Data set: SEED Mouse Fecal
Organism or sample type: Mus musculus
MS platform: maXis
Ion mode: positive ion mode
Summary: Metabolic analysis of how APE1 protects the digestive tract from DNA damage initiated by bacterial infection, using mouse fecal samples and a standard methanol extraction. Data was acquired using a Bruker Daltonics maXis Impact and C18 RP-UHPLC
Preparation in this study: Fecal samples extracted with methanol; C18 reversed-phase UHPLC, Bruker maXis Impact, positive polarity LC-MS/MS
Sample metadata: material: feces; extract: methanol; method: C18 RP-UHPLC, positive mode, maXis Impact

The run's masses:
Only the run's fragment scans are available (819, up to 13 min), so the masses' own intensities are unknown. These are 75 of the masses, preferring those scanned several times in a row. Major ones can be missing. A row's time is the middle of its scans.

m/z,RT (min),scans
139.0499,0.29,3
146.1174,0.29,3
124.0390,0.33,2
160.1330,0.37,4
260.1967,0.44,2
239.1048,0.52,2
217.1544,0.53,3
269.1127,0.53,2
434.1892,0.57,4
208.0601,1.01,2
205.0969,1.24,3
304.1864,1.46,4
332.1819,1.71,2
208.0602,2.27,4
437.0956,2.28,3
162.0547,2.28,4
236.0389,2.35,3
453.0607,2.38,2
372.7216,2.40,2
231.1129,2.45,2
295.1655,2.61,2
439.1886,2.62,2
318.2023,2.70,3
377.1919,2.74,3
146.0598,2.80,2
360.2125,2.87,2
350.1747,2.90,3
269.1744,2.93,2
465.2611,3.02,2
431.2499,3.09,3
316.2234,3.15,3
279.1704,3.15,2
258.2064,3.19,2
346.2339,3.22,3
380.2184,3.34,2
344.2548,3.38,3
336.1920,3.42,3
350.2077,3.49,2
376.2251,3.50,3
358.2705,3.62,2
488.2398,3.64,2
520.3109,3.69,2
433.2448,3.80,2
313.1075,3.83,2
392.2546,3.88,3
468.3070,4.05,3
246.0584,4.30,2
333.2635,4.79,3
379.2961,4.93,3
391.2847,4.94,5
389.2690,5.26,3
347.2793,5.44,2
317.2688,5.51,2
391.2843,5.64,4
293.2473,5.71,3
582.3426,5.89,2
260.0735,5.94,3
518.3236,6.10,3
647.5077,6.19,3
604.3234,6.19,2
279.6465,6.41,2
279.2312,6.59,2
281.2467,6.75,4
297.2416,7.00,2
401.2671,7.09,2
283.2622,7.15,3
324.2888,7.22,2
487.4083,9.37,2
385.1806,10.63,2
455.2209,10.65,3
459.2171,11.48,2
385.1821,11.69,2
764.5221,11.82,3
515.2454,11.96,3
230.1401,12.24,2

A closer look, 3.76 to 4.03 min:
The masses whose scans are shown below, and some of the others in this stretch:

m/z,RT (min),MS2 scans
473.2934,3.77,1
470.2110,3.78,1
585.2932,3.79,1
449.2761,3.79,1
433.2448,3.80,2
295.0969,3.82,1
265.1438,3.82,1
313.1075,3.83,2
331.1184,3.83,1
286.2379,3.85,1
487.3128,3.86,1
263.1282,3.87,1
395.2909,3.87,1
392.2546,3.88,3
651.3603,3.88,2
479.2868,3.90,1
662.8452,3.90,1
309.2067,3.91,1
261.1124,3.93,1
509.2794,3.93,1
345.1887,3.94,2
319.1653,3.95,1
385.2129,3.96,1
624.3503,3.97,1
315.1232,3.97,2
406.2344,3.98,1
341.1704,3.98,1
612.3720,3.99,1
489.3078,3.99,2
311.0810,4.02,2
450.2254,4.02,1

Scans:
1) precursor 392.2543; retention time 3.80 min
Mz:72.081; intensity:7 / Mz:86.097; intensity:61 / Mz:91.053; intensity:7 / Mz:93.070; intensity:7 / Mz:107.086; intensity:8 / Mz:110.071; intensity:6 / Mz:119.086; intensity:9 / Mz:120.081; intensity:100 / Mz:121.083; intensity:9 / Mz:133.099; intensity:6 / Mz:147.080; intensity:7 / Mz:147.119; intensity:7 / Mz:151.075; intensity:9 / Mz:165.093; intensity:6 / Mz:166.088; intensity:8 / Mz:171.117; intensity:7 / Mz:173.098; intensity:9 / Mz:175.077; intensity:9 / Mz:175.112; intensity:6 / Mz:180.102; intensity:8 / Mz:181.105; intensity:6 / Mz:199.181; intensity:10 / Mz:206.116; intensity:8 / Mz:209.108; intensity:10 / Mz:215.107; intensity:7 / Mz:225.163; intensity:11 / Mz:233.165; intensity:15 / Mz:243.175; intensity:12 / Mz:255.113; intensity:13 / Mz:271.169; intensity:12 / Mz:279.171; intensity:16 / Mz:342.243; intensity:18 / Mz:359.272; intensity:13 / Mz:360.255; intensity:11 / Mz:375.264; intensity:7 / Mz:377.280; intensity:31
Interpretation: C21H34N3O4+; most likely C21H33N3O4 as [M+H]+. No structure assigned. (p = 0.99).
Structure candidates for C21H33N3O4 [M+H]+, most likely first:
Leu-Phe-Leu, CC(C)CC(N)C(=O)NC(Cc1ccccc1)C(=O)NC(CC(C)C)C(=O)O (0.10)
Leu-Leu-Phe, CC(C)CC(N)C(=O)NC(CC(C)C)C(=O)NC(Cc1ccccc1)C(=O)O (0.05)
something else (0.85)
Peak assignments:
279.171: C15H23N2O3+ (loss of C6H11NO)
271.169: C18H23O2+ (loss of C3H11N3O2)
243.175: C17H23O+ (loss of C4H11N3O3)
233.165: C14H21N2O+ (loss of C7H13NO3)
225.163: C17H21+ (loss of C4H13N3O4)
215.107: C14H15O2+ (loss of C7H19N3O2)
209.108: C14H13N2+
206.116: C12H16NO2+ (loss of C9H18N2O2)
199.181: C11H23N2O+ (loss of C10H11NO3)
180.102: C10H14NO2+
175.112: C12H15O+
171.117: C13H15+
151.075: C9H11O2+
147.080: C10H11O+
120.081: C8H10N+
119.086: C9H11+
110.071: C5H8N3+
107.086: C8H11+
93.070: C7H9+
91.053: C7H7+
86.097: C5H12N+
72.081: C4H10N+

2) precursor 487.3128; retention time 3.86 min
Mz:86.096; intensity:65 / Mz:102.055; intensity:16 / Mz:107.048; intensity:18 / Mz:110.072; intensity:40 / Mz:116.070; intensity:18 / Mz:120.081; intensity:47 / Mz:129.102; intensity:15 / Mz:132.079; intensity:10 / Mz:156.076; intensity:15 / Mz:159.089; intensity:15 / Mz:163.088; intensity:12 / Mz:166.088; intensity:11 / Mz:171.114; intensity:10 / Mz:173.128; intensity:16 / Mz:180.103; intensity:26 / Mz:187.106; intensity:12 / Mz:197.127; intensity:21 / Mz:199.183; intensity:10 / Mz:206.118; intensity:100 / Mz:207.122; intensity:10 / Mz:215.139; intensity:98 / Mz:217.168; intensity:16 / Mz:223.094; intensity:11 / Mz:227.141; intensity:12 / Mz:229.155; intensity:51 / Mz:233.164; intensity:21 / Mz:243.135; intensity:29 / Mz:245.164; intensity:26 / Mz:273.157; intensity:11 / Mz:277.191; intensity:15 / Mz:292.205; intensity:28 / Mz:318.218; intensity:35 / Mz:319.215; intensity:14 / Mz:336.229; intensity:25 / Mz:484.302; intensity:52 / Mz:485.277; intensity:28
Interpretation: Tentative composition C23H43N4O7+. A better scan would help confirm this. (p = 0.57).
Peak assignments:
319.215: C19H29NO3+•
318.218: C20H30O3+•
292.205: C21H26N+
277.191: C16H25N2O2+
245.164: C15H21N2O+
243.135: C11H19N2O4+
233.164: C14H21N2O+
229.155: C11H21N2O3+
223.094: C10H13N3O3+•
217.168: C14H21N2+
215.139: C10H19N2O3+
206.118: C12H16NO2+
197.127: C10H17N2O2+
187.106: C8H15N2O3+
173.128: C8H17N2O2+
156.076: C6H10N3O2+
129.102: C6H13N2O+
120.081: C8H10N+
116.070: C5H10NO2+
110.072: C5H8N3+
107.048: C7H7O+
102.055: C4H8NO2+
86.096: C5H12N+

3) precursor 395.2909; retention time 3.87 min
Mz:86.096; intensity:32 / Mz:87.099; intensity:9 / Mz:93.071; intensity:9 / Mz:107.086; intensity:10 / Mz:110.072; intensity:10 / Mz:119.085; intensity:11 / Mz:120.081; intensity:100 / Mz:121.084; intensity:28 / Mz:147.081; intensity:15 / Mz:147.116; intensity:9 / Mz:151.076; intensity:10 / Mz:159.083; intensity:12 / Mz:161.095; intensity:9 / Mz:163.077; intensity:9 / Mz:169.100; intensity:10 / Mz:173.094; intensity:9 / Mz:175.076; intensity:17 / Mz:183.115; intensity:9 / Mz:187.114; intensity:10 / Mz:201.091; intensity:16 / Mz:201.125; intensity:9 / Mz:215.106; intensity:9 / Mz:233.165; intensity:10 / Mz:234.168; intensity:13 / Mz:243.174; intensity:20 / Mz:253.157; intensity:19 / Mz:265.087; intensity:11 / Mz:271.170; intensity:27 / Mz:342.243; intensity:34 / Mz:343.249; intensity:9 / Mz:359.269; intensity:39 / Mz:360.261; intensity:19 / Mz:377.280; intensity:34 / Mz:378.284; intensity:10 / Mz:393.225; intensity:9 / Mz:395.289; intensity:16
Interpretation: C22H39N2O4+; most likely C22H38N2O4 as [M+H]+. No structure assigned. (p = 0.81).
Structure candidates for C22H38N2O4 [M+H]+, most likely first:
CCCCCC(O)C=CC1C(O)CC(=O)C1CC=CCC(=O)NCCCCN (in silico) (0.10)
something else (0.90)
Peak assignments:
395.289: precursor
377.280: C22H37N2O3+ (loss of H2O)
359.269: C22H35N2O2+ (loss of 2 H2O)
342.243: C22H32NO2+ (loss of 2 H2O + NH3)
234.168: C11H24NO4+ (loss of C11H15N)
233.165: C14H21N2O+ (loss of C8H18O3)
215.106: C14H15O2+
201.091: C13H13O2+
175.076: C11H11O2+
169.100: C13H13+
161.095: C11H13O+
151.076: C9H11O2+
147.116: C11H15+
147.081: C10H11O+
120.081: C8H10N+
119.085: C9H11+
107.086: C8H11+
86.096: C5H12N+

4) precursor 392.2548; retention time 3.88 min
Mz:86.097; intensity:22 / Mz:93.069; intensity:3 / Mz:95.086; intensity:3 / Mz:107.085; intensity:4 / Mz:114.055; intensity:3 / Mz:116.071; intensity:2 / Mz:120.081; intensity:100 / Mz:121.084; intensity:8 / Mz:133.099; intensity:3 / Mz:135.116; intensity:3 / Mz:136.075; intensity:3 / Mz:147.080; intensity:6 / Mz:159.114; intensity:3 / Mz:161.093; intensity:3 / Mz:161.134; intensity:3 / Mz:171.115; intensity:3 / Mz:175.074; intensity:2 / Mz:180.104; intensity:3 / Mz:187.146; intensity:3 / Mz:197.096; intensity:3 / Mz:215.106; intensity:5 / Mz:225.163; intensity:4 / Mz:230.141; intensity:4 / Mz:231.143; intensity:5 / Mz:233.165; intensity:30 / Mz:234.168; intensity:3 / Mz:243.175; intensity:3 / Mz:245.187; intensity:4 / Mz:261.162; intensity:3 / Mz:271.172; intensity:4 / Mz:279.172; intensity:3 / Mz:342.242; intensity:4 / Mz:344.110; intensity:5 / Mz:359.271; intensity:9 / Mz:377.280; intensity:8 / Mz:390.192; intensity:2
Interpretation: C21H34N3O4+; most likely C21H33N3O4 as [M+H]+. No structure assigned. A better scan would help confirm this. (p = 0.92).
Structure candidates for C21H33N3O4 [M+H]+, most likely first:
Leu-Phe-Leu, CC(C)CC(N)C(=O)NC(Cc1ccccc1)C(=O)NC(CC(C)C)C(=O)O (0.09)
Leu-Leu-Phe, CC(C)CC(N)C(=O)NC(CC(C)C)C(=O)NC(Cc1ccccc1)C(=O)O (0.07)
Leu-Phe-Ile, CCC(C)C(NC(=O)C(Cc1ccccc1)NC(=O)C(N)CC(C)C)C(=O)O (0.03)
something else (0.81)
Peak assignments:
233.165: C14H21N2O+ (loss of C7H13NO3)
215.106: C14H15O2+ (loss of C7H19N3O2)
147.080: C10H11O+
120.081: C8H10N+
107.085: C8H11+
86.097: C5H12N+

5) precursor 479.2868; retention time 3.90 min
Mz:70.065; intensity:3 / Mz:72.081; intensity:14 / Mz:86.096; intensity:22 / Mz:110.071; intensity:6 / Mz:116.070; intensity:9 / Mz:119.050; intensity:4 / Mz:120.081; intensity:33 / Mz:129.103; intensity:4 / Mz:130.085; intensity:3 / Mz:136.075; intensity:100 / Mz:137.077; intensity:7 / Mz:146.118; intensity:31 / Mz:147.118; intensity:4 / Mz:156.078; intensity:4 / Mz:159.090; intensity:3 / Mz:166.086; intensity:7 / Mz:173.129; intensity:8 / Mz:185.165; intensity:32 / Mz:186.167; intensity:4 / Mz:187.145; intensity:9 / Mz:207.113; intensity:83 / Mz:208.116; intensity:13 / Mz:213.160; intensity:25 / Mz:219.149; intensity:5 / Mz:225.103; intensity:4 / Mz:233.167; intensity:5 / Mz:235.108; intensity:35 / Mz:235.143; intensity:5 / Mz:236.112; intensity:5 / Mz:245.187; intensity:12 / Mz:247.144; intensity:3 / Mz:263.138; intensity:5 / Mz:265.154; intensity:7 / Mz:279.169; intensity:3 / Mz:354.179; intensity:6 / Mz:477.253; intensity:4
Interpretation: Fragments with one fitting formula: 120.081 C8H10N+, 116.070 C5H10NO2+, 86.096 C5H12N+, 72.081 C4H10N+. Formula: undetermined. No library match.

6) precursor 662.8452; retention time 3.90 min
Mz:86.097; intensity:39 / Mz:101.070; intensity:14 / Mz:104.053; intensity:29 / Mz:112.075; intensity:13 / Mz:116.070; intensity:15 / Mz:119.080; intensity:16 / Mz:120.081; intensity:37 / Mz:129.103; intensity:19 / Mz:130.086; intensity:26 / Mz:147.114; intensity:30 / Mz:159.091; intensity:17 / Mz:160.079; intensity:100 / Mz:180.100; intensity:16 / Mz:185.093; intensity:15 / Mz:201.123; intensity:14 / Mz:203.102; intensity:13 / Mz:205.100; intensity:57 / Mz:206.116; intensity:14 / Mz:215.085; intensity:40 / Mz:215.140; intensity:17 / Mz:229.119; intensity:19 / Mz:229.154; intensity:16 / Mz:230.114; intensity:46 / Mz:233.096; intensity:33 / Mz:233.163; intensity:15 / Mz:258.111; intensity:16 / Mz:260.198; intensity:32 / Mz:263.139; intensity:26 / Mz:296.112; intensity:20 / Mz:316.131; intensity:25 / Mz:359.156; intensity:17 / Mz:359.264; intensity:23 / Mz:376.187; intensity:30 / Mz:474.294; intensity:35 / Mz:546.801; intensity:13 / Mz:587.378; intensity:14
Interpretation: Fragments with one fitting formula: 159.091 C10H11N2+, 129.103 C6H13N2O+, 120.081 C8H10N+, 116.070 C5H10NO2+, 101.070 C4H9N2O+, 86.097 C5H12N+. Formula: undetermined. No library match.

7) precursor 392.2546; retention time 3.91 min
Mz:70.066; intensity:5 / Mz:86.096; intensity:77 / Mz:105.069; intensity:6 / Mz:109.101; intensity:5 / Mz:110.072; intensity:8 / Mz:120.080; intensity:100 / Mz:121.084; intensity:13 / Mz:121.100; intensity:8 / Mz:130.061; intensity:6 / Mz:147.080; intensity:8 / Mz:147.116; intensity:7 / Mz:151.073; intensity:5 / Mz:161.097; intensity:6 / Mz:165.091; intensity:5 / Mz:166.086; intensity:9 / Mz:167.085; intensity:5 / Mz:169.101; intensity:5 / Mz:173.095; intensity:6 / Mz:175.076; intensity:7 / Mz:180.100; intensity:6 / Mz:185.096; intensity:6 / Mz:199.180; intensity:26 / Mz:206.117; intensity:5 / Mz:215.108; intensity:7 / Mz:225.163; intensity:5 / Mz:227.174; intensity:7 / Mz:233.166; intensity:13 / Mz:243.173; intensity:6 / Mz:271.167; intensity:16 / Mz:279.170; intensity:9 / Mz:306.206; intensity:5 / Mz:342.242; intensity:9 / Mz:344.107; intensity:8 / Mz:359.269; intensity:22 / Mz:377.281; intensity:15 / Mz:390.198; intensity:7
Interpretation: C21H34N3O4+; most likely C21H33N3O4 as [M+H]+. No structure assigned. (p = 0.99).
Structure candidates for C21H33N3O4 [M+H]+, most likely first:
Leu-Phe-Leu, CC(C)CC(N)C(=O)NC(Cc1ccccc1)C(=O)NC(CC(C)C)C(=O)O (0.10)
Leu-Leu-Phe, CC(C)CC(N)C(=O)NC(CC(C)C)C(=O)NC(Cc1ccccc1)C(=O)O (0.08)
Leu-Phe-Ile, CCC(C)C(NC(=O)C(Cc1ccccc1)NC(=O)C(N)CC(C)C)C(=O)O (0.04)
something else (0.78)
Peak assignments:
306.206: C18H28NO3+ (loss of C3H6N2O)
279.170: C15H23N2O3+ (loss of C6H11NO)
271.167: C16H21N3O+•
243.173: C17H23O+ (loss of C4H11N3O3)
233.166: C14H21N2O+ (loss of C7H13NO3)
227.174: C12H23N2O2+ (loss of C9H11NO2)
225.163: C17H21+ (loss of C4H13N3O4)
206.117: C12H16NO2+ (loss of C9H18N2O2)
199.180: C11H23N2O+ (loss of C10H11NO3)
185.096: C13H13O+
175.076: C11H11O2+
173.095: C12H13O+
169.101: C13H13+
167.085: C13H11+
166.086: C9H12NO2+
165.091: C10H13O2+
161.097: C11H13O+
147.116: C11H15+
147.080: C10H11O+
130.061: C4H8N3O2+
121.100: C9H13+
120.080: C8H10N+
110.072: C5H8N3+
109.101: C8H13+
105.069: C8H9+
86.096: C5H12N+

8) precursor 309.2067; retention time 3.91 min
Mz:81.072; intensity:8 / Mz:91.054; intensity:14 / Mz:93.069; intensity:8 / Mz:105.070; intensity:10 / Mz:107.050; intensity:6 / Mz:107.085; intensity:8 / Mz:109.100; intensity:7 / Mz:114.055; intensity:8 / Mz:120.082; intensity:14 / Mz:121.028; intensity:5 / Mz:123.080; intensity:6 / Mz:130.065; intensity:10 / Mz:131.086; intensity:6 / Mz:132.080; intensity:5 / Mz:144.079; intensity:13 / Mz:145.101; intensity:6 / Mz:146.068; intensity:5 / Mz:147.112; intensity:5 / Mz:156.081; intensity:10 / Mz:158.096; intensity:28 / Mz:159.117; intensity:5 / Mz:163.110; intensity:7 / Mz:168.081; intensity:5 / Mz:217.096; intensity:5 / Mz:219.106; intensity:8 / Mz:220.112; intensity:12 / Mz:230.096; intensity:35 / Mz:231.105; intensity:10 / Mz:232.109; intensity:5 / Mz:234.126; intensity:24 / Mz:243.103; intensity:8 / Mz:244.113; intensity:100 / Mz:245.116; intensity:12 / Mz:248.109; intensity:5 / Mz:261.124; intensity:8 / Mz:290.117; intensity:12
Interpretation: Fragments with one fitting formula: 158.096 C11H12N+, 156.081 C11H10N+, 145.101 C11H13+, 131.086 C10H11+, 130.065 C9H8N+, 107.085 C8H11+, 105.070 C8H9+, 93.069 C7H9+, 91.054 C7H7+. Formula: undetermined. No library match.

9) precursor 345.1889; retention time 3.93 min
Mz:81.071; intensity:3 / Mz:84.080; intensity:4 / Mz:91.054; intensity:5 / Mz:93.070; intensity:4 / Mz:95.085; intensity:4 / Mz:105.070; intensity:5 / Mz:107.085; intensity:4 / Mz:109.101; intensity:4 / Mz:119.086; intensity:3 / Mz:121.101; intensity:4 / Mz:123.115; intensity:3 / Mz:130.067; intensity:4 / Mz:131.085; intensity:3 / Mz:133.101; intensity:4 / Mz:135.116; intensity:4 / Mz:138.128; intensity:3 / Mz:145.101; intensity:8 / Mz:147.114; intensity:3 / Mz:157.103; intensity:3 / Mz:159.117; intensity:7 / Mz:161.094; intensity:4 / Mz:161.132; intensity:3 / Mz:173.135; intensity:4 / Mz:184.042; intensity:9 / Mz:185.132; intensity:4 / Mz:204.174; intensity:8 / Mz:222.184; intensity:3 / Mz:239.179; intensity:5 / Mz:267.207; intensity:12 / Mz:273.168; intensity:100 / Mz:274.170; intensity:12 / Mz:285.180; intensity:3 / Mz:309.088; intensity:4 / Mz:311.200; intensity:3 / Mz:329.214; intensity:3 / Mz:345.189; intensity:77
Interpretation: C15H30NaO7+; most likely C15H30O7 as [M+Na]+. No structure assigned. A better scan would help confirm this. (p = 0.83).
Structure candidates for C15H30O7 [M+Na]+, most likely first:
CCCCOCCOCCOCCOCCOCCC(=O)O (0.33)
something else (0.67)
Peak assignments:
345.189: precursor
185.132: C14H17+
159.117: C12H15+
145.101: C11H13+
135.116: C10H15+
121.101: C9H13+
109.101: C8H13+
105.070: C8H9+
95.085: C7H11+
91.054: C7H7+

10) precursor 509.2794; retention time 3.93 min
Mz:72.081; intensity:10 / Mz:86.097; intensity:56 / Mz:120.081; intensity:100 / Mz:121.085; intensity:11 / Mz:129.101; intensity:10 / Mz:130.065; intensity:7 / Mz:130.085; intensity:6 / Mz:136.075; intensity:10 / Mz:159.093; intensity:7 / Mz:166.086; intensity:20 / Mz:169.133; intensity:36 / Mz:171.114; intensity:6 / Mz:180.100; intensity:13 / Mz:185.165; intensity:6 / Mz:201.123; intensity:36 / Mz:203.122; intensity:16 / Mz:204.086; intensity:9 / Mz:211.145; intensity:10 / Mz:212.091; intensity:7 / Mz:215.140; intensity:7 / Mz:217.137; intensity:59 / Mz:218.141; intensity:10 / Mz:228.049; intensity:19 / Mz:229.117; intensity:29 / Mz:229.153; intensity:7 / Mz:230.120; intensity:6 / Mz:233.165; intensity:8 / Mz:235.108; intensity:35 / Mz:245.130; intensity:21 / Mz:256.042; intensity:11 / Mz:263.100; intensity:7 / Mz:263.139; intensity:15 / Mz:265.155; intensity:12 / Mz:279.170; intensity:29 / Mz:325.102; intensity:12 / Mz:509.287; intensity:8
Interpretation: Fragments with one fitting formula: 130.065 C9H8N+, 120.081 C8H10N+, 86.097 C5H12N+, 72.081 C4H10N+. Formula: undetermined. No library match.

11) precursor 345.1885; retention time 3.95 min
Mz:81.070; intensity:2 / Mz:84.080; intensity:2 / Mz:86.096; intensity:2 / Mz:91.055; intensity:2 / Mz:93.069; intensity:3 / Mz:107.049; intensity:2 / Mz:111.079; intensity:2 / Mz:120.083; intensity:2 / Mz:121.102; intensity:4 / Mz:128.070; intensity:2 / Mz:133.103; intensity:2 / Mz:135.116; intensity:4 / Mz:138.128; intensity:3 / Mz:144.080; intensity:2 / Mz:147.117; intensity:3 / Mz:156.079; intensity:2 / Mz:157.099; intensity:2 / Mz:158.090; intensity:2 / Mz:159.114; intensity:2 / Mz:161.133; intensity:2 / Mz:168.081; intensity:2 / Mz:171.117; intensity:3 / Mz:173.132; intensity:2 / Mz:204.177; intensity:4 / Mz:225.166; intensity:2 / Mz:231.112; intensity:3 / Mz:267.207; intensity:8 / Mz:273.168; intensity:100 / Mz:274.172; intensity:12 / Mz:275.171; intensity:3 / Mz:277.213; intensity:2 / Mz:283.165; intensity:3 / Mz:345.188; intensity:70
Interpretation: C15H30NaO7+; most likely C15H30O7 as [M+Na]+. No structure assigned. A better scan would help confirm this. (p = 0.87).
Structure candidates for C15H30O7 [M+Na]+, most likely first:
CCCCOCCOCCOCCOCCOCCC(=O)O (0.33)
something else (0.67)
Peak assignments:
345.188: precursor
135.116: C10H15+

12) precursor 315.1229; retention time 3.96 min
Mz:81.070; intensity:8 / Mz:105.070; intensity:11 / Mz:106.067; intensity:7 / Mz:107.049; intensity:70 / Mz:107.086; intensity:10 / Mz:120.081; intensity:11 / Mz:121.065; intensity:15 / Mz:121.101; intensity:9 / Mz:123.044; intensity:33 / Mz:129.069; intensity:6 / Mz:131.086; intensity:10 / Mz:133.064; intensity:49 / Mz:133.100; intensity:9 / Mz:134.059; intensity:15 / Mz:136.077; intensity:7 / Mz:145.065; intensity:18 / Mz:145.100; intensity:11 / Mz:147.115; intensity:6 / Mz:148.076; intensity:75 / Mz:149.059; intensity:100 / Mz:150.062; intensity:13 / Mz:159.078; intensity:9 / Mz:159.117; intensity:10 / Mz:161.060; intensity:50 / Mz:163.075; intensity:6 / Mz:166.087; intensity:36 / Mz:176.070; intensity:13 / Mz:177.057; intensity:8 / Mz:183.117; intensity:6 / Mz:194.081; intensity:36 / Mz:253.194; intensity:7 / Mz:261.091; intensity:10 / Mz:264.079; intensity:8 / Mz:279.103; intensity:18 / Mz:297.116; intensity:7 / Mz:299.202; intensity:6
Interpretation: Fragments with one fitting formula: 159.117 C12H15+, 145.100 C11H13+, 131.086 C10H11+, 121.101 C9H13+, 121.065 C8H9O+, 120.081 C8H10N+, 107.086 C8H11+, 107.049 C7H7O+, 105.070 C8H9+, 81.070 C6H9+. Formula: undetermined. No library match.

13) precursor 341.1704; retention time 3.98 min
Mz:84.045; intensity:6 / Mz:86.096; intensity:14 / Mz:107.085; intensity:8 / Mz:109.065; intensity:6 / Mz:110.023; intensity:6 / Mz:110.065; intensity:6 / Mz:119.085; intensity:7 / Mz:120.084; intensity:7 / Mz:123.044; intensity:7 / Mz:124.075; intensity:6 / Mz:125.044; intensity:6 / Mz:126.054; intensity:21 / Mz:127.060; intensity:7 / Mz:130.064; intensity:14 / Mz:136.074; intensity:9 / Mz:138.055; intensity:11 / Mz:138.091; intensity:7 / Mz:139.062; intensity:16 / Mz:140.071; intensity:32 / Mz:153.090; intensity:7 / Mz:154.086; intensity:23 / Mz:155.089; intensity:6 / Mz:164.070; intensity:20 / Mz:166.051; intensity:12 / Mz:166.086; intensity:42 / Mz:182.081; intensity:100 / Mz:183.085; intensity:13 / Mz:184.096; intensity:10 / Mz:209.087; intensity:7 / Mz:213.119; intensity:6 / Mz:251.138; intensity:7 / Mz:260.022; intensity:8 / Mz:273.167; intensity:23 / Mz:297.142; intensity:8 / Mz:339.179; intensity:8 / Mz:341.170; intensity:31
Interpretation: The ion is C16H25N2O6+. (p = 0.92). Likely class: Carboxylic acids and derivatives. A better scan would help confirm this.
Peak assignments:
341.170: precursor
297.142: C14H21N2O5+ (loss of C2H4O)
273.167: C14H25O5+ (loss of C2N2O)
251.138: C13H19N2O3+ (loss of C3H6O3)
184.096: C9H14NO3+ (loss of C7H11NO3)
182.081: C9H12NO3+ (loss of C7H13NO3)
166.086: C9H12NO2+ (loss of C7H13NO4)
164.070: C9H10NO2+ (loss of C7H15NO4)
154.086: C8H12NO2+ (loss of C8H13NO4)
140.071: C7H10NO2+
139.062: C7H9NO2+•
138.091: C8H12NO+
138.055: C7H8NO2+
130.064: C9H8N+
126.054: C6H8NO2+
125.044: C3H9O5+
124.075: C7H10NO+
123.044: C7H7O2+
119.085: C9H11+
110.023: C5H4NO2+
109.065: C7H9O+
107.085: C8H11+
86.096: C5H12N+

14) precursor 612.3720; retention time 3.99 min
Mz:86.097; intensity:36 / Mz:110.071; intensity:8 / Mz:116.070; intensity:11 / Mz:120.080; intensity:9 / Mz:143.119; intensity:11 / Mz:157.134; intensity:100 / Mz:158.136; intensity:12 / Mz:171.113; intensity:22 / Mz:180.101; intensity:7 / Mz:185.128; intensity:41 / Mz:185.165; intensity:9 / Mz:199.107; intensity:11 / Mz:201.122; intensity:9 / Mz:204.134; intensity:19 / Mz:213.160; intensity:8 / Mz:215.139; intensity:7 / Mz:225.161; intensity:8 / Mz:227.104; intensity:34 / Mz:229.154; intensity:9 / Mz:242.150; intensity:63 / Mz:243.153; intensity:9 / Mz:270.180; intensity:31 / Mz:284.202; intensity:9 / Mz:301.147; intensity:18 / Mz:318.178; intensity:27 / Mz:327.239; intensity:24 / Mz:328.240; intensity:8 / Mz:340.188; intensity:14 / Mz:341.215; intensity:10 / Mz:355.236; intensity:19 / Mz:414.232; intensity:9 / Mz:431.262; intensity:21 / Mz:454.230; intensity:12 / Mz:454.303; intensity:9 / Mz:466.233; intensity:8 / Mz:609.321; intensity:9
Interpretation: Fragments with one fitting formula: 157.134 C8H17N2O+, 120.080 C8H10N+, 116.070 C5H10NO2+, 86.097 C5H12N+. Formula: undetermined. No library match.

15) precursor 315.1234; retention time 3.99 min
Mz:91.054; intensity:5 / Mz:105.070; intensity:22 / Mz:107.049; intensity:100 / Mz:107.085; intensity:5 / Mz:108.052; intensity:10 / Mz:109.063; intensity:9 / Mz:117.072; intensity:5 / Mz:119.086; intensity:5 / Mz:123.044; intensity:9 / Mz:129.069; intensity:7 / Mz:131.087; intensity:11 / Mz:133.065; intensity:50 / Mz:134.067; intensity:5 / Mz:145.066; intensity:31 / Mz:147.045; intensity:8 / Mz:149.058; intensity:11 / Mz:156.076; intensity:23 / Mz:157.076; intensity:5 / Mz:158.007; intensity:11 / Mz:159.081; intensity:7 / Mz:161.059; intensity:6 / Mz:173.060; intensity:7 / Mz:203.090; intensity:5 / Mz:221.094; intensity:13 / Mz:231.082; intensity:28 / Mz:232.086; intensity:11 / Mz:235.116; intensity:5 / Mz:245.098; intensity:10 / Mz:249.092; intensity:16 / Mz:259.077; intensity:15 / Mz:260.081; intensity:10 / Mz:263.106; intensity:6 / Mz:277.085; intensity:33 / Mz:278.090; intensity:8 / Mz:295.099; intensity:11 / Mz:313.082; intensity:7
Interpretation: C18H19O5+; most likely C18H18O5 as [M+H]+. No structure assigned. A better scan would help confirm this. (p = 0.73).
Structure candidates for C18H18O5 [M+H]+, most likely first:
6-Hydroxyenterolactone, O=C1OCC(Cc2cccc(O)c2)C1Cc1cc(O)ccc1O (0.11)
7-Hydroxyenterolactone, O=C1OCC(Cc2cccc(O)c2)C1C(O)c1cccc(O)c1 (0.06)
5-Hydroxyenterolactone, O=C1OCC(Cc2cccc(O)c2)C1Cc1cc(O)cc(O)c1 (0.04)
something else (0.79)
Peak assignments:
249.092: C17H13O2+
221.094: C16H13O+ (loss of C2H6O4)
173.060: C11H9O2+ (loss of C7H10O3)
161.059: C10H9O2+ (loss of C8H10O3)
159.081: C11H11O+ (loss of C7H8O4)
133.065: C9H9O+ (loss of C9H10O4)
129.069: C10H9+ (loss of C8H10O5)
123.044: C7H7O2+ (loss of C11H12O3)
119.086: C9H11+ (loss of C9H8O5)
107.085: C8H11+
107.049: C7H7O+
105.070: C8H9+
91.054: C7H7+

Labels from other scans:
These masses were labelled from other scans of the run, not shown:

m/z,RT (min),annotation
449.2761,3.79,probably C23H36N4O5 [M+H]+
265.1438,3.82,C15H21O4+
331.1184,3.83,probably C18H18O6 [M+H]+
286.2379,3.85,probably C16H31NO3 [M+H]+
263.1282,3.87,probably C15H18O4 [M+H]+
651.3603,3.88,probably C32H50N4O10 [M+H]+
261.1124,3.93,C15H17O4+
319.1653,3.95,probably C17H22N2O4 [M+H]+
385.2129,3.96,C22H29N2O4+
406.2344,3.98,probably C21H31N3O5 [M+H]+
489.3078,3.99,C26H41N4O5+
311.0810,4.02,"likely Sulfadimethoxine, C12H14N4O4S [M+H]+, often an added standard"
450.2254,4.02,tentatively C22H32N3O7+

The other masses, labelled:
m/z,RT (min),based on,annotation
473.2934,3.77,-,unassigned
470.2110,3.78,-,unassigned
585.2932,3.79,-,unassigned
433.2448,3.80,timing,probably [M+K]+ of the molecule that gives 395.2909 (C22H38N2O4)
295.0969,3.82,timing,probably [M+H-2H2O]+ of the molecule that gives 331.1184 (C18H18O6)
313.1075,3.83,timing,probably [M+H-H2O]+ of the molecule that gives 331.1184 (C18H18O6)
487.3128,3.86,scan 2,tentatively C23H43N4O7+
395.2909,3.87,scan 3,probably C22H38N2O4 [M+H]+
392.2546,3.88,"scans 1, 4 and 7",probably C21H33N3O4 [M+H]+
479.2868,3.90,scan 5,unassigned
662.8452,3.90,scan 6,unassigned
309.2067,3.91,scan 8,unassigned
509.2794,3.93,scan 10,unassigned
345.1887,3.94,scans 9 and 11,probably C15H30O7 [M+Na]+
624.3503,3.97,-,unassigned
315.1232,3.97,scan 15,probably C18H18O5 [M+H]+
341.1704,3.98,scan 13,probably C16H25N2O6+
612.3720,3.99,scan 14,unassigned

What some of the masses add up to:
- At 3.83 min, 3 masses probably come from one molecule, C18H18O6: 331.1184 [M+H]+, 313.1075 [M+H-H2O]+ and 295.0969 [M+H-2H2O]+.
- At 3.87 min, 2 masses probably come from one molecule, C22H38N2O4: 395.2909 [M+H]+ and 433.2448 [M+K]+.